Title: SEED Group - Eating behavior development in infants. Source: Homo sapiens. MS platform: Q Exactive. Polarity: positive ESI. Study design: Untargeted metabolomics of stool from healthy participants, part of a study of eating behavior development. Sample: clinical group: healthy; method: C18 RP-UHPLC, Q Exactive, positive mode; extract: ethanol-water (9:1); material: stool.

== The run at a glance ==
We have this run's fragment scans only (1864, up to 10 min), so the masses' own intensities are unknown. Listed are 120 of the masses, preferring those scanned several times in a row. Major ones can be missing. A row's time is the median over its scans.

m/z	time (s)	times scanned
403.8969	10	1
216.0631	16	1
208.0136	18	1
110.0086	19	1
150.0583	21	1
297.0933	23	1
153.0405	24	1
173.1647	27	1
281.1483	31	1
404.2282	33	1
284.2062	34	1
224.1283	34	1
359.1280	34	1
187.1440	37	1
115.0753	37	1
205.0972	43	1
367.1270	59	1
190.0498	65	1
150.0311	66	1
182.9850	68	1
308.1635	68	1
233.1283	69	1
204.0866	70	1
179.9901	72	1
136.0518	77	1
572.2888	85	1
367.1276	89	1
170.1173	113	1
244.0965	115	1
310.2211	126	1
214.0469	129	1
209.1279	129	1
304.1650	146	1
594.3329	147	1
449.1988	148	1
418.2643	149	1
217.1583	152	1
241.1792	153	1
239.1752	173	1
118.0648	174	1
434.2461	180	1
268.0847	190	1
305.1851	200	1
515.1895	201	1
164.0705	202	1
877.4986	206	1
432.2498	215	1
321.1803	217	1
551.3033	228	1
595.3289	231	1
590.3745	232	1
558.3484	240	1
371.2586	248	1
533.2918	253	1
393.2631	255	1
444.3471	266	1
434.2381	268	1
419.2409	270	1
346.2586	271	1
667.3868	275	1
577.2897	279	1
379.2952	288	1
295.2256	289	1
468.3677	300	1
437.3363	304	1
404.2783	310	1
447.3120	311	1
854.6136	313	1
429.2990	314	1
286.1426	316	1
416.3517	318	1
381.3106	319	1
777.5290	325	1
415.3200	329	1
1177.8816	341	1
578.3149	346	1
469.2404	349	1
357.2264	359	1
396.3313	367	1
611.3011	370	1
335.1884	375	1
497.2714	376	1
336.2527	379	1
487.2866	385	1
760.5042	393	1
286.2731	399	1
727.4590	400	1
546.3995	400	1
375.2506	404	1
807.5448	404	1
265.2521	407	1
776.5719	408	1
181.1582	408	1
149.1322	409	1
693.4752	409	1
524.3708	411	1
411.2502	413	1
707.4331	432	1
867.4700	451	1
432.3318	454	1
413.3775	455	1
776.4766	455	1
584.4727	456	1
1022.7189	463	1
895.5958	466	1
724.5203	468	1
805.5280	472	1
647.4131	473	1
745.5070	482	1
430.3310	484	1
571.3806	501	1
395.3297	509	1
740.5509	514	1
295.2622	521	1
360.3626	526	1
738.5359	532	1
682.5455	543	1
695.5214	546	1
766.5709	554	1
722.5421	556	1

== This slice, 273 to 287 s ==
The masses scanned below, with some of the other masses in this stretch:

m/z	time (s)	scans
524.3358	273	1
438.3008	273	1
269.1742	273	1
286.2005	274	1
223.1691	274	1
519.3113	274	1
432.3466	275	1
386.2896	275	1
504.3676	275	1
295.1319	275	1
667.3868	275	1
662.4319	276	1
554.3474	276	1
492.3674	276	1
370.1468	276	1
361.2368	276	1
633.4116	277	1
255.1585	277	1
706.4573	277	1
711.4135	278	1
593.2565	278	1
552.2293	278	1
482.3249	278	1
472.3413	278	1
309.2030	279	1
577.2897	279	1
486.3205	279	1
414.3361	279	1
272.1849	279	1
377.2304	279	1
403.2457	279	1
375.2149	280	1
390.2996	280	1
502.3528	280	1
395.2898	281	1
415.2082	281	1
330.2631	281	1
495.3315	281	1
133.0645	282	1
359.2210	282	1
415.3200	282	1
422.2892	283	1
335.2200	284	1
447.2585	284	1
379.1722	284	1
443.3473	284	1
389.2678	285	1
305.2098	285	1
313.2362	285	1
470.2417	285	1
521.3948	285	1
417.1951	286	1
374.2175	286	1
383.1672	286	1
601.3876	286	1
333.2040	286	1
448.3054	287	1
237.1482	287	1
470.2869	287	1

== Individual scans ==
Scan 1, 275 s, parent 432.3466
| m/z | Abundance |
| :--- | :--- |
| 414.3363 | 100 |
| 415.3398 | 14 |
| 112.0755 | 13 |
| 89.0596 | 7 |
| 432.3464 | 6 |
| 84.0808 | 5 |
Tentatively CC1CNC2C(C)C3C(CC4C5CCC6CC(O)CCC6(C)C5CCC43C)OC2(O)C1 or a related isomer (C27H45NO3, [M+H]+).
Chance of each structure for C27H45NO3 [M+H]+: CC1CNC2C(C)C3C(CC4C5CCC6CC(O)CCC6(C)C5CCC43C)OC2(O)C1, p=0.35; CC1CNC2(CC1O)OC1CC3C4CCC5CC(O)CCC5(C)C4CCC3(C)C1C2C, p=0.06; Peimine, CC1CCC2N(C1)CC1C3CC4C(CC(O)C5CC(O)CCC54C)C3CCC1C2(C)O, p=0.03; none of these, p=0.56
Annotated peaks: 84.0808: C5H10N+; 112.0755: C6H10NO+; 414.3363: C27H44NO2+ (loss of H2O); 432.3464: C27H46NO3+ precursor

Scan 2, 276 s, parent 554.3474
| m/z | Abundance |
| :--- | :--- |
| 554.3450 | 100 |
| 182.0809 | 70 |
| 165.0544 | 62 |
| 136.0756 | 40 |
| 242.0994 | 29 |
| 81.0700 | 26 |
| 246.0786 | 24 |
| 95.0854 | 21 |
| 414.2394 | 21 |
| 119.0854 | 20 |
Best ion formula, uncertain: C33H48NO6+.
Annotated peaks: 81.0700: C6H9+; 95.0854: C7H11+; 119.0854: C9H11+; 136.0756: C8H10NO+; 165.0544: C9H9O3+; 182.0809: C9H12NO3+; 414.2394: C25H34O5+•; 554.3450: C33H48NO6+ precursor

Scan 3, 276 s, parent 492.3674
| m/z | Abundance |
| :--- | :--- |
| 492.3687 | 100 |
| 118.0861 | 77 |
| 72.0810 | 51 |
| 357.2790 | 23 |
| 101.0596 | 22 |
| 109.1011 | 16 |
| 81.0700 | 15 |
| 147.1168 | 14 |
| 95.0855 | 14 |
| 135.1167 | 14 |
Best ion formula, uncertain: C29H50NO5+.
Annotated peaks: 72.0810: C4H10N+; 81.0700: C6H9+; 95.0855: C7H11+; 101.0596: C5H9O2+; 109.1011: C8H13+; 118.0861: C5H12NO2+; 135.1167: C10H15+; 147.1168: C11H15+; 357.2790: C24H37O2+ (loss of C5H13NO3); 492.3687: C29H50NO5+ precursor

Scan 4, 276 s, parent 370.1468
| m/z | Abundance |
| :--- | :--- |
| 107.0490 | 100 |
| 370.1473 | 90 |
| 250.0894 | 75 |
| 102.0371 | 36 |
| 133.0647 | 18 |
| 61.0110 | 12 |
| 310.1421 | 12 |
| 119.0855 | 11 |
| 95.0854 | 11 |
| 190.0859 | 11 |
Candidate ion formulas, none certain: C21H24NO3S+, score 0.81. Top candidate: [M+H]+ of C21H23NO3S. Under C21H24NO3S+: assigned ions: 310.1421 C19H20NO3+, 250.0894 C13H16NO2S+, 190.0859 C11H12NO2+, 133.0647 C9H9O+, 119.0855 C9H11+, 107.0490 C7H7O+, 102.0371 C4H8NS+, 95.0854 C7H11+, 61.0110 C2H5S+. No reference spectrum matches.

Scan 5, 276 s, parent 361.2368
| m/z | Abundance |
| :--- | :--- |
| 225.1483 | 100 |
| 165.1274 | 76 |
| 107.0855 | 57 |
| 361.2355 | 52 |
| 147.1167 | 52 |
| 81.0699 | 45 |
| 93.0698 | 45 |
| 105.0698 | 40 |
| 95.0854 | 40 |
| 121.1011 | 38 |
Ion formula C22H33O4+; adduct and structure open.
Annotated peaks: 81.0699: C6H9+; 93.0698: C7H9+; 95.0854: C7H11+; 105.0698: C8H9+; 107.0855: C8H11+; 121.1011: C9H13+; 147.1167: C11H15+; 165.1274: C11H17O+ (loss of C11H16O3); 225.1483: C13H21O3+ (loss of C9H12O); 361.2355: C22H33O4+ precursor

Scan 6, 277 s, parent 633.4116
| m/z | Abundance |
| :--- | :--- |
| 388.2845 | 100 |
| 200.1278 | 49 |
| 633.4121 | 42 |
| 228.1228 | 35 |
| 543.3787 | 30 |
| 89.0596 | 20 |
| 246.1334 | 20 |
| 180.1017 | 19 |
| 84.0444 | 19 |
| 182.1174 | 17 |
Candidate ion formulas, none certain: C35H57N2O8+, score 0.52. Top candidate: [M+H]+ of C35H56N2O8. Under C35H57N2O8+: peaks explained: 543.3787 C32H51N2O5+, 388.2845 C24H38NO3+, 246.1334 C11H20NO5+, 228.1228 C11H18NO4+, 200.1278 C10H18NO3+, 182.1174 C10H16NO2+, 180.1017 C10H14NO2+, 84.0444 C4H6NO+. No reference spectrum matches.

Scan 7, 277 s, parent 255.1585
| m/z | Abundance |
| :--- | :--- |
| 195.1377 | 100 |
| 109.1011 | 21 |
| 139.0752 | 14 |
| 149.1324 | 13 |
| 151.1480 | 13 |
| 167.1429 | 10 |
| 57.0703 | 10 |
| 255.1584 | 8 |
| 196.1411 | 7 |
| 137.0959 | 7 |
Ion formula C14H23O4+; adduct and structure open.
Annotated peaks: 57.0703: C4H9+ (loss of C10H14O4); 109.1011: C8H13+ (loss of C6H10O4); 137.0959: C9H13O+ (loss of C5H10O3); 139.0752: C8H11O2+ (loss of C6H12O2); 149.1324: C11H17+ (loss of C3H6O4); 151.1480: C11H19+ (loss of C3H4O4); 167.1429: C11H19O+ (loss of C3H4O3); 195.1377: C12H19O2+ (loss of C2H4O2); 255.1584: C14H23O4+ precursor

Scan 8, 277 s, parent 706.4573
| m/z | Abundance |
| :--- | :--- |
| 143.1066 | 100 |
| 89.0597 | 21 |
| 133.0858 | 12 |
Ion C32H68NO15+, likely [M+NH4]+ of C32H64O15; structure open.
Chance of each structure for C32H64O15 [M+NH4]+: CCCCCC(=O)OCCOCCOCCOCCOCCOCCOCCOCCOCCOCCOCCOCCOCCO (in silico), p=0.18; none of these, p=0.82
Annotated peaks: 89.0597: C4H9O2+; 133.0858: C6H13O3+; 143.1066: C8H15O2+

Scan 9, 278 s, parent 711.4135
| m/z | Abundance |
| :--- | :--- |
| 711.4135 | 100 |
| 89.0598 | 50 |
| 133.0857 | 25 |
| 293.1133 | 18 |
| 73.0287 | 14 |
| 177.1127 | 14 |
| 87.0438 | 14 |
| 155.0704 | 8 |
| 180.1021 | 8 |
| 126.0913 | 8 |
Elutes with scan 8, and the two masses fit one molecule, C32H64O15, as [M+NH4]+ there and [M+Na]+ here. So this ion is probably C32H64NaO15+.
Annotated peaks: 73.0287: C3H5O2+; 87.0438: C4H7O2+; 89.0598: C4H9O2+; 133.0857: C6H13O3+; 155.0704: C8H11O3+; 177.1127: C8H17O4+; 711.4135: C32H64NaO15+ precursor

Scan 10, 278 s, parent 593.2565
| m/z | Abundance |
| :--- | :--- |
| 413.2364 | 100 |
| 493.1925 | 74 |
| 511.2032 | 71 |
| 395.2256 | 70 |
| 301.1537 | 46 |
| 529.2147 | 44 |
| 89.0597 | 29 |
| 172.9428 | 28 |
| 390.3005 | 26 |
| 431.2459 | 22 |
Small ions: 89.0597 C4H9O2+. Possible markers: 89.0597 (polyethylene glycol unit). No formula scored well. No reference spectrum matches.

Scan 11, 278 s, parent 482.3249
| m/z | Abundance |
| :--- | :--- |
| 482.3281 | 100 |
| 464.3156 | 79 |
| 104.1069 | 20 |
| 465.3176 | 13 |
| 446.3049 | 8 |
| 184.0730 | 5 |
Losses from the precursor: H2O to 464.3156. Candidate ion formulas, none certain: C30H44NO4+, score 0.77; C23H49NO7P+, score 0.19. Top candidate: [M+H]+ of C30H43NO4. Under C30H44NO4+: fragment formulas: 464.3156 C30H42NO3+, 446.3049 C30H40NO2+, 104.1069 C5H14NO+. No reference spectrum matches. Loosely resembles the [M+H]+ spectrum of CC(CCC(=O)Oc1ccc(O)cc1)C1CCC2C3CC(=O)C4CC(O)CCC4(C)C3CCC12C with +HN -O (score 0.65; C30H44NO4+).

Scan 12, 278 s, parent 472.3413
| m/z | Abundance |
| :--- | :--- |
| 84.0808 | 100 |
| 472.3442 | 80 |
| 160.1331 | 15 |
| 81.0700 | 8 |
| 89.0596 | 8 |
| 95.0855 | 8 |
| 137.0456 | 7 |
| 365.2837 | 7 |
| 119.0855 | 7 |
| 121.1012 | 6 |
Ion formula C29H46NO4+; adduct and structure open.
Annotated peaks: 81.0700: C6H9+; 84.0808: C5H10N+; 95.0855: C7H11+; 119.0855: C9H11+; 121.1012: C9H13+; 160.1331: C8H18NO2+; 365.2837: C26H37O+ (loss of C3H9NO3); 472.3442: C29H46NO4+ precursor

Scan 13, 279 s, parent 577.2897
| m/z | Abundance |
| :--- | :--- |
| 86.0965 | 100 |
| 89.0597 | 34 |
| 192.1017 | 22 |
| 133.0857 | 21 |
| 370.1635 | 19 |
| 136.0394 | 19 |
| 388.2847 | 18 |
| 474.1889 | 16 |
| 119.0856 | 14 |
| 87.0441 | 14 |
Small ions: 119.0856 C9H11+, 89.0597 C4H9O2+, 87.0441 C4H7O2+, 86.0965 C5H12N+. Possible markers: 89.0597 (polyethylene glycol unit), 86.0965 (leucine or isoleucine immonium). Candidate ion formulas, none certain: C33H41N2O7+, score 0.12. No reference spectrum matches.

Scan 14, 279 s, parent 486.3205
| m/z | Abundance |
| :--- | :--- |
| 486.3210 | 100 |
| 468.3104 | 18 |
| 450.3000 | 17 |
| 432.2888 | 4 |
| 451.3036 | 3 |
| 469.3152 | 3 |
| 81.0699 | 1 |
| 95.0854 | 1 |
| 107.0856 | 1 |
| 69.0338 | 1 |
Ion formula C29H44NO5+; adduct and structure open.
Annotated peaks: 69.0338: C4H5O+; 81.0699: C6H9+; 95.0854: C7H11+; 107.0856: C8H11+; 432.2888: C29H38NO2+ (loss of 3 H2O); 450.3000: C29H40NO3+ (loss of 2 H2O); 468.3104: C29H42NO4+ (loss of H2O); 486.3210: C29H44NO5+ precursor

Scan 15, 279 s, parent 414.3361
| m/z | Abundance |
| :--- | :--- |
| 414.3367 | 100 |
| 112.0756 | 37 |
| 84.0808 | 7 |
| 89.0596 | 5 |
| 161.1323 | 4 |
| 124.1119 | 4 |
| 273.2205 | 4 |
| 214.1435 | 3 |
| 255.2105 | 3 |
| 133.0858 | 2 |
Appears at about the same time as scan 1, and the two masses fit one molecule, C27H45NO3, as [M+H]+ there and [M+H-H2O]+ here. So this ion is probably C27H44NO2+.
Chance of each structure for C27H43NO2 [M+H]+: CC1C=CC2(NC1)OC1CC3C4CCC5CC(O)CCC5(C)C4CCC3(C)C1C2C (in silico), p=0.11; CC1CNC2=C(C1)OC1CC3C4CCC5CC(O)CCC5(C)C4CCC3(C)C1C2C, p=0.06; CC1CN=C(C(C)C2CCC3C4CCC5CC(O)CCC5(C)C4CCC23C)C(=O)C1, p=0.05; none of these, p=0.78
Annotated peaks: 84.0808: C5H10N+; 112.0756: C6H10NO+; 124.1119: C8H14N+; 161.1323: C12H17+; 255.2105: C19H27+ (loss of C8H17NO2); 273.2205: C19H29O+ (loss of C8H15NO); 414.3367: C27H44NO2+ precursor

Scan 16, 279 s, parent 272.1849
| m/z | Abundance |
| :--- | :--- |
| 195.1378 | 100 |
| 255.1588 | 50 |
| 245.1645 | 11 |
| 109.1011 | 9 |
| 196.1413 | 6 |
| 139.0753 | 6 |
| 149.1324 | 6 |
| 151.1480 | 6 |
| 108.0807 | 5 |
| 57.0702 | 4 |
Ion formula C14H26NO4+; adduct and structure open.
Annotated peaks: 57.0702: C4H9+; 109.1011: C8H13+ (loss of C6H13NO4); 139.0753: C8H11O2+ (loss of C6H15NO2); 149.1324: C11H17+ (loss of C3H9NO4); 151.1480: C11H19+ (loss of C3H7NO4); 195.1378: C12H19O2+ (loss of C2H7NO2); 255.1588: C14H23O4+ (loss of NH3)

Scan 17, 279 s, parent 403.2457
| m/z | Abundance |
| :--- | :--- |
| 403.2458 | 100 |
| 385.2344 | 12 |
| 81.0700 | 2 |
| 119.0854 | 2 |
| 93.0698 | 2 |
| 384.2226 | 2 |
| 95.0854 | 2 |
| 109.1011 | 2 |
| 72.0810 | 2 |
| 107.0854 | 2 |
Ion C22H36NaO5+, likely [M+Na]+ of C22H36O5; structure open.
Chance of each structure for C22H36O5 [M+Na]+: Limaprost, CCCCC(C)CC(O)C=CC1C(O)CC(=O)C1CCCCC=CC(=O)O, p=0.10; Dihomo-PGI2, CCCCCC(O)C=CC1C(O)CC2OC(=CCCCCCC(=O)O)CC21, p=0.05; CCC=CCC=CCC(O)C=CC1C(O)CC(O)C1CCCCCC(=O)O, p=0.05; CC(=O)OC1C(O)C(C)=C(CCC(C)CC(=O)O)C2(C)CCCC(C)(C)C12, p=0.04; none of these, p=0.76
Annotated peaks: 81.0700: C6H9+; 93.0698: C7H9+; 95.0854: C7H11+; 107.0854: C8H11+; 109.1011: C8H13+; 119.0854: C9H11+; 385.2344: C22H34NaO4+ (loss of H2O); 403.2458: C22H36NaO5+ precursor

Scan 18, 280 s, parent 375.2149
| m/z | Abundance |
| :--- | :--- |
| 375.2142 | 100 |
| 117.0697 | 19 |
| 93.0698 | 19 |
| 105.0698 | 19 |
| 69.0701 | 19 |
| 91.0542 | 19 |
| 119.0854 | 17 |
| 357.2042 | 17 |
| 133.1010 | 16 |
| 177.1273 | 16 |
Ion formula C22H31O5+; adduct and structure open.
Annotated peaks: 69.0701: C5H9+; 91.0542: C7H7+; 93.0698: C7H9+; 105.0698: C8H9+; 117.0697: C9H9+; 119.0854: C9H11+; 133.1010: C10H13+; 177.1273: C12H17O+ (loss of C10H14O4); 357.2042: C22H29O4+ (loss of H2O); 375.2142: C22H31O5+ precursor

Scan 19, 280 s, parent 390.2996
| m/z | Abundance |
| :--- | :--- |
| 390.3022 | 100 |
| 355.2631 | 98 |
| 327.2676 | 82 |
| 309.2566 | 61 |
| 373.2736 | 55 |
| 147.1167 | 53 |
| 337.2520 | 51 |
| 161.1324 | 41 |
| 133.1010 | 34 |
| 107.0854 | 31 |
Ion formula C24H40NO3+; adduct and structure open. Likely class: Steroids and steroid derivatives.
Annotated peaks: 107.0854: C8H11+; 133.1010: C10H13+; 147.1167: C11H15+; 161.1324: C12H17+; 309.2566: C23H33+; 327.2676: C23H35O+ (loss of CH5NO2); 337.2520: C24H33O+ (loss of 2 H2O + NH3); 355.2631: C24H35O2+ (loss of H2O + NH3); 373.2736: C24H37O3+ (loss of NH3); 390.3022: C24H40NO3+ precursor

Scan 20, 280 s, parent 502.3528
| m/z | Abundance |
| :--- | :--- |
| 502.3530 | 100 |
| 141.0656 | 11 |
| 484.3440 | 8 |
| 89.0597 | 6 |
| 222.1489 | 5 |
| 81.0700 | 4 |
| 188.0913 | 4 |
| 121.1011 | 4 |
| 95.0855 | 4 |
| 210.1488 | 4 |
Ion formula C30H48NO5+; adduct and structure open. This scan alone may not settle the call.
Annotated peaks: 81.0700: C6H9+; 95.0855: C7H11+; 121.1011: C9H13+; 188.0913: C8H14NO4+; 210.1488: C12H20NO2+; 222.1489: C13H20NO2+; 484.3440: C30H46NO4+ (loss of H2O); 502.3530: C30H48NO5+ precursor

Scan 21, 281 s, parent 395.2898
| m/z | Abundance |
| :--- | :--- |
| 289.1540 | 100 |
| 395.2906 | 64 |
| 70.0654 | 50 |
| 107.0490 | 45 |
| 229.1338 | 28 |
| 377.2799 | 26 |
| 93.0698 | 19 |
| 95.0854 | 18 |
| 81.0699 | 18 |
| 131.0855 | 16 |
Best ion formula, uncertain: C22H39N2O4+.
Annotated peaks: 70.0654: C4H8N+; 81.0699: C6H9+; 93.0698: C7H9+; 95.0854: C7H11+; 107.0490: C7H7O+; 131.0855: C10H11+; 377.2799: C22H37N2O3+ (loss of H2O); 395.2906: C22H39N2O4+ precursor

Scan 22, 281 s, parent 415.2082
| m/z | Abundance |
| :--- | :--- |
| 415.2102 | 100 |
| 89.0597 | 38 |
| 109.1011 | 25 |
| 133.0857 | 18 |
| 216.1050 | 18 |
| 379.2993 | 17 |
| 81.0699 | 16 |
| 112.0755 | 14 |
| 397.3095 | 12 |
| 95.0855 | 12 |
Best ion formula, uncertain: C22H32NaO6+.
Annotated peaks: 81.0699: C6H9+; 95.0855: C7H11+; 109.1011: C8H13+; 415.2102: C22H32NaO6+ precursor

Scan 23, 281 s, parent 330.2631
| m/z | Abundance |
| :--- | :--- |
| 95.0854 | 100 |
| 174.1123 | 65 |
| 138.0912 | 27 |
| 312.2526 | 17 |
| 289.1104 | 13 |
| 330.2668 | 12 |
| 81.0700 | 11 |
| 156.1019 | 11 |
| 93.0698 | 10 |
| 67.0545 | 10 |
Ion formula C18H36NO4+; adduct and structure open.
Annotated peaks: 67.0545: C5H7+; 81.0700: C6H9+; 93.0698: C7H9+; 95.0854: C7H11+; 138.0912: C8H12NO+; 156.1019: C8H14NO2+ (loss of C10H22O2); 174.1123: C8H16NO3+ (loss of C10H20O); 312.2526: C18H34NO3+ (loss of H2O); 330.2668: C18H36NO4+ precursor

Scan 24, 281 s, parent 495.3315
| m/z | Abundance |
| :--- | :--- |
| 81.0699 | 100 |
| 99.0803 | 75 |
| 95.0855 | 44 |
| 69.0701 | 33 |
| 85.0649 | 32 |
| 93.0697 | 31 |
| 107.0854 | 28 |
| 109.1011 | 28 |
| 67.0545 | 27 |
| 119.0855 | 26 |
Ion formula C28H47O7+; adduct and structure open.
Chance of each structure for C28H46O7 [M+H]+: Pladienolide A, CCC(O)C(C)C1OC1CC(C)C=CC=C(C)C1OC(=O)CC(O)CCC(C)(O)C(O)C=CC1C, p=0.10; CCC(O)C(C)C1OC1CC(C)C=CC=CC1OC(=O)C(C)C(O)CCC(C)(O)C(O)C=CC1C, p=0.07; CCC(O)C(C)C1OC1CC(C)(O)C=CC=C(C)C1OC(=O)CC(O)CCC(C)(O)CC=CC1C, p=0.04; CCC(O)C(C)C1OC1CC(C)C=CC=C(C)C1OC(=O)CC(O)CCC(C)(O)CCC(=O)C1C, p=0.03; none of these, p=0.76
Annotated peaks: 67.0545: C5H7+; 69.0701: C5H9+; 81.0699: C6H9+; 85.0649: C5H9O+; 93.0697: C7H9+; 95.0855: C7H11+; 99.0803: C6H11O+; 107.0854: C8H11+; 109.1011: C8H13+; 119.0855: C9H11+

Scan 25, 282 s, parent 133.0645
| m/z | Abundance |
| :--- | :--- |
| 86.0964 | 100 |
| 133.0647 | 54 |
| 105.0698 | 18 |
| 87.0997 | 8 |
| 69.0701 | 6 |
Losses from the precursor: CO to 105.0698. Small ions: 105.0698 C8H9+, 86.0964 C5H12N+, 69.0701 C5H9+. Possible markers: 86.0964 (leucine or isoleucine immonium). No formula scored well. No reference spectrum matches.

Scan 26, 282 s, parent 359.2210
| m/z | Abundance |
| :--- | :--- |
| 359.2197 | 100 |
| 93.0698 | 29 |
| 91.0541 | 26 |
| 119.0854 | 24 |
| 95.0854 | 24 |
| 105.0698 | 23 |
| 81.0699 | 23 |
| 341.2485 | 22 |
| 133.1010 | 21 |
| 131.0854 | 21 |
Best ion formula, uncertain: C20H32NaO4+.
Annotated peaks: 81.0699: C6H9+; 91.0541: C7H7+; 93.0698: C7H9+; 95.0854: C7H11+; 105.0698: C8H9+; 119.0854: C9H11+; 131.0854: C10H11+; 133.1010: C10H13+; 359.2197: C20H32NaO4+ precursor

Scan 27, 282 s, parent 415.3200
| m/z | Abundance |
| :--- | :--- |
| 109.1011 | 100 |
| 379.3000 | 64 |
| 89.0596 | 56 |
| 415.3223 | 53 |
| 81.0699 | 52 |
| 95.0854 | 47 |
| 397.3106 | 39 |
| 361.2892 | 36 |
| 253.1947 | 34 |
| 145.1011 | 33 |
Ion formula C27H43O3+; adduct and structure open.
Annotated peaks: 81.0699: C6H9+; 95.0854: C7H11+; 109.1011: C8H13+; 145.1011: C11H13+; 253.1947: C19H25+ (loss of C8H18O3); 361.2892: C27H37+ (loss of 3 H2O); 379.3000: C27H39O+ (loss of 2 H2O); 397.3106: C27H41O2+ (loss of H2O); 415.3223: C27H43O3+ precursor

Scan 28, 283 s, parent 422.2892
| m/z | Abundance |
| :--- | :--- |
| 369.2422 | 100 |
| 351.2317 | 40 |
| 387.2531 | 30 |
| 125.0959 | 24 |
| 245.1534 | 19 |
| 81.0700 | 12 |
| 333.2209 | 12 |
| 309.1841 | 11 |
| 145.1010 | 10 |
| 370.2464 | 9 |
Ion C24H40NO5+, likely [M+NH4]+ of C24H36O5; structure open.
Annotated peaks: 81.0700: C6H9+; 125.0959: C8H13O+; 145.1010: C11H13+; 245.1534: C16H21O2+ (loss of C8H19NO3); 309.1841: C21H25O2+; 333.2209: C24H29O+; 351.2317: C24H31O2+; 369.2422: C24H33O3+ (loss of 2 H2O + NH3); 387.2531: C24H35O4+ (loss of H2O + NH3)

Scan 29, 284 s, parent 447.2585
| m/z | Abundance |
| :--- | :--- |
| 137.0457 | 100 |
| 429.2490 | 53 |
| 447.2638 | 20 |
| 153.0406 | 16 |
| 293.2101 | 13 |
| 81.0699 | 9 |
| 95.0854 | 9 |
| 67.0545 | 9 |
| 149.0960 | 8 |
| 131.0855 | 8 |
Losses from the precursor: H2O to 429.2490. Small ions: 149.0960 C10H13O+, 137.0457 C5H5N4O+, 131.0855 C10H11+, 95.0854 C7H11+, 81.0699 C6H9+, 67.0545 C5H7+. Candidate ion formulas, none certain: C23H35N4O5+, score 0.47; C23H43O4S2+, score 0.10. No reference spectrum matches.

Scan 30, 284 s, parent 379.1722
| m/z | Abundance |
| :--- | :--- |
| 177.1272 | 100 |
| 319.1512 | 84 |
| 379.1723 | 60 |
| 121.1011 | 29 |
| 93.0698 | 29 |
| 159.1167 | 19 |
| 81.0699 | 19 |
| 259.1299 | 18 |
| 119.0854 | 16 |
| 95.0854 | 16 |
Best ion formula, uncertain: C18H28NaO7+.
Annotated peaks: 81.0699: C6H9+; 93.0698: C7H9+; 95.0854: C7H11+; 119.0854: C9H11+; 121.1011: C9H13+; 159.1167: C12H15+; 177.1272: C12H17O+; 259.1299: C14H20NaO3+ (loss of C4H8O4); 319.1512: C16H24NaO5+ (loss of C2H4O2); 379.1723: C18H28NaO7+ precursor

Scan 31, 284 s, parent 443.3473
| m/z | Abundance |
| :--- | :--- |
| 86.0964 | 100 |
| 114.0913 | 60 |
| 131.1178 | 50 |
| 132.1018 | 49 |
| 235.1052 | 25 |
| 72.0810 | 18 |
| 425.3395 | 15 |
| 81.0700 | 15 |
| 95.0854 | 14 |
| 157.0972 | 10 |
Ion C24H47N2O5+, likely [M+H]+ of C24H46N2O5; structure open.
Annotated peaks: 72.0810: C4H10N+; 81.0700: C6H9+; 86.0964: C5H12N+; 95.0854: C7H11+; 114.0913: C6H12NO+; 131.1178: C6H15N2O+; 132.1018: C6H14NO2+; 157.0972: C7H13N2O2+

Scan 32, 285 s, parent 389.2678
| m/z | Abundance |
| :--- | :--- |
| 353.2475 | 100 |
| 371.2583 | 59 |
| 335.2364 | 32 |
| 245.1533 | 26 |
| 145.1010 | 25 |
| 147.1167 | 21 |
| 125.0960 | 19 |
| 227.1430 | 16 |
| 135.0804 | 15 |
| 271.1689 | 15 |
Ion formula C24H37O4+; adduct and structure open.
Annotated peaks: 125.0960: C8H13O+; 135.0804: C9H11O+; 145.1010: C11H13+; 147.1167: C11H15+; 227.1430: C16H19O+ (loss of C8H18O3); 245.1533: C16H21O2+ (loss of C8H16O2); 271.1689: C18H23O2+ (loss of C6H14O2); 335.2364: C24H31O+ (loss of 3 H2O); 353.2475: C24H33O2+ (loss of 2 H2O); 371.2583: C24H35O3+ (loss of H2O)

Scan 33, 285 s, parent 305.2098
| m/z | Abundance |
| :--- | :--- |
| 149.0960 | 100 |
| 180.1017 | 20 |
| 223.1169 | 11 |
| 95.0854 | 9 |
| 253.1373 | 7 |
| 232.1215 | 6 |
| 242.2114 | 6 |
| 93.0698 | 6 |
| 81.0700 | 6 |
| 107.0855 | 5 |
Ion C19H29O3+, likely [M+H]+ of C19H28O3; structure open.
Annotated peaks: 81.0700: C6H9+; 93.0698: C7H9+; 95.0854: C7H11+; 107.0855: C8H11+ (loss of C11H18O3); 149.0960: C10H13O+ (loss of C9H16O2)

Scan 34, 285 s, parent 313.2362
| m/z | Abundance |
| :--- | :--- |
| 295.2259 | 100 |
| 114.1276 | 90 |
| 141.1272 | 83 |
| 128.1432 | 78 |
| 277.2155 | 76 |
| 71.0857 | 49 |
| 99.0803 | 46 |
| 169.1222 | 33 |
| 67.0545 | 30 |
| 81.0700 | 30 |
Ion formula C18H33O4+; adduct and structure open.
Annotated peaks: 67.0545: C5H7+; 71.0857: C5H11+; 81.0700: C6H9+; 99.0803: C6H11O+; 141.1272: C9H17O+ (loss of C9H16O3); 169.1222: C10H17O2+ (loss of C8H16O2); 277.2155: C18H29O2+ (loss of 2 H2O); 295.2259: C18H31O3+ (loss of H2O)

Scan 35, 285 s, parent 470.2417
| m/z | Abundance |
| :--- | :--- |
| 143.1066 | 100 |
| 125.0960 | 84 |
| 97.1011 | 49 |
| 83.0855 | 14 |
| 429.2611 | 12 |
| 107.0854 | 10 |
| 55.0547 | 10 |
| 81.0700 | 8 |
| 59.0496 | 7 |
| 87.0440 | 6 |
Ion C20H40NO9S+, likely [M+NH4]+ of C20H36O9S; structure open.
Annotated peaks: 55.0547: C4H7+; 59.0496: C3H7O+; 81.0700: C6H9+; 83.0855: C6H11+; 87.0440: C4H7O2+; 97.1011: C7H13+; 107.0854: C8H11+; 125.0960: C8H13O+; 143.1066: C8H15O2+

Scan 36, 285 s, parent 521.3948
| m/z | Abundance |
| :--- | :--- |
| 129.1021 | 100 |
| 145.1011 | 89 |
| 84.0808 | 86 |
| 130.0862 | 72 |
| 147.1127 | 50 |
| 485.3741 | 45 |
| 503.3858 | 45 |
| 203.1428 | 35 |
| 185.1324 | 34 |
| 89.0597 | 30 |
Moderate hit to Lys-HDCA, CC(CCC(=O)NC(CCCCN)C(=O)O)C1CCC2C3CC(O)C4CC(O)CCC4(C)C3CCC12C; C30H52N2O5 as [M+H]+. The formula is firmer than the structure. Ambiguous: Lys-CDCA (CC(CCC(=O)NC(CCCCN)C(=O)O)C1CCC2C3C(O)CC4CC(O)CCC4(C)C3CCC12C) fits too.
Annotated peaks: 84.0808: C5H10N+; 129.1021: C6H13N2O+; 130.0862: C6H12NO2+; 145.1011: C11H13+; 147.1127: C6H15N2O2+; 185.1324: C14H17+

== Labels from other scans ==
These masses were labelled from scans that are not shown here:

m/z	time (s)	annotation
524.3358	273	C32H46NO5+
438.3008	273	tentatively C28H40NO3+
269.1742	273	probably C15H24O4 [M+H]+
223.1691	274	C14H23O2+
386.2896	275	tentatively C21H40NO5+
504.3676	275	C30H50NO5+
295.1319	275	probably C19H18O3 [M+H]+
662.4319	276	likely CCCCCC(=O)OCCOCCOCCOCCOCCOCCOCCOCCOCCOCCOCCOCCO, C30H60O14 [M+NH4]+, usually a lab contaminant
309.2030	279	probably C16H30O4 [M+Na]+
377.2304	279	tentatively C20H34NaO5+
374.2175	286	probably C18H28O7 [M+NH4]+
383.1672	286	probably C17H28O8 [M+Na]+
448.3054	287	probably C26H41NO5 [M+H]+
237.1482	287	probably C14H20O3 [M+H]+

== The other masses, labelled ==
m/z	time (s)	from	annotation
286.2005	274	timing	probably [M+NH4]+ of the molecule that gives 269.1742 (C15H24O4)
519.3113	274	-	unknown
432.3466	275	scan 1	tentatively CC1CNC2C(C)C3C(CC4C5CCC6CC(O)CCC6(C)C5CCC43C)OC2(O)C1 or an isomer, C27H45NO3 [M+H]+
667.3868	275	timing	probably [M+Na]+ of the molecule that gives 662.4319 (C30H60O14), usually a lab contaminant
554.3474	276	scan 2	tentatively C33H48NO6+
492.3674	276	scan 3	tentatively C29H50NO5+
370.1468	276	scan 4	unknown
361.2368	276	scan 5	C22H33O4+
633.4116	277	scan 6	unknown
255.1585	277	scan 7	C14H23O4+
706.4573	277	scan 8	probably C32H64O15 [M+NH4]+
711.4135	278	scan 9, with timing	probably [M+Na]+ of the molecule that gives 706.4573 (C32H64O15)
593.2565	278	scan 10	unknown
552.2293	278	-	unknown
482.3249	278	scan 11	unknown
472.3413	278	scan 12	C29H46NO4+
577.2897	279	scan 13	unknown
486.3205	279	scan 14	C29H44NO5+
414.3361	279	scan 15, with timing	probably [M+H-H2O]+ of the molecule that gives 432.3466 (C27H45NO3)
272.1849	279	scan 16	C14H26NO4+
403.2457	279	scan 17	probably C22H36O5 [M+Na]+
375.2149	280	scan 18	C22H31O5+
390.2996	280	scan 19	C24H40NO3+
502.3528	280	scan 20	probably C30H48NO5+
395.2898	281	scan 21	tentatively C22H39N2O4+
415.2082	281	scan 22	tentatively C22H32NaO6+
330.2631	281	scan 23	C18H36NO4+
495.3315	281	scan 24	C28H47O7+
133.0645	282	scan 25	unknown
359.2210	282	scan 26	tentatively C20H32NaO4+
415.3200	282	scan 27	C27H43O3+
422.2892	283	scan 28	probably C24H36O5 [M+NH4]+
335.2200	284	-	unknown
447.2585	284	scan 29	unknown
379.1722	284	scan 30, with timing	probably [M+Na]+ of the molecule that gives 374.2175 (C18H28O7)
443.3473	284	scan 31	probably C24H46N2O5 [M+H]+
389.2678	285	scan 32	C24H37O4+
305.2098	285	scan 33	probably C19H28O3 [M+H]+
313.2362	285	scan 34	C18H33O4+
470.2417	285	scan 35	probably C20H36O9S [M+NH4]+
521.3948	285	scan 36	tentatively Lys-HDCA or an isomer, C30H52N2O5 [M+H]+
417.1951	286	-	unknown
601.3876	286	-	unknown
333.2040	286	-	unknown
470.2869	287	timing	probably [M+Na]+ of the molecule that gives 448.3054 (C26H41NO5)

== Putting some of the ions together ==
- At 273 s, 2 masses probably come from one molecule, C15H24O4: 269.1742 [M+H]+ and 286.2005 [M+NH4]+.
- At 275 s, 2 masses probably come from one molecule, tentatively CC1CNC2C(C)C3C(CC4C5CCC6CC(O)CCC6(C)C5CCC43C)OC2(O)C1 or an isomer (C27H45NO3): 432.3466 [M+H]+ and 414.3361 [M+H-H2O]+.
- At 276 s, 2 masses probably come from one molecule, likely CCCCCC(=O)OCCOCCOCCOCCOCCOCCOCCOCCOCCOCCOCCOCCO (C30H60O14), usually a lab contaminant: 662.4319 [M+NH4]+ and 667.3868 [M+Na]+.
- At 277 s, 2 masses probably come from one molecule, C32H64O15: 706.4573 [M+NH4]+ and 711.4135 [M+Na]+.
- At 286 s, 2 masses probably come from one molecule, C18H28O7: 374.2175 [M+NH4]+ and 379.1722 [M+Na]+.
- At 287 s, 2 masses probably come from one molecule, C26H41NO5: 448.3054 [M+H]+ and 470.2869 [M+Na]+.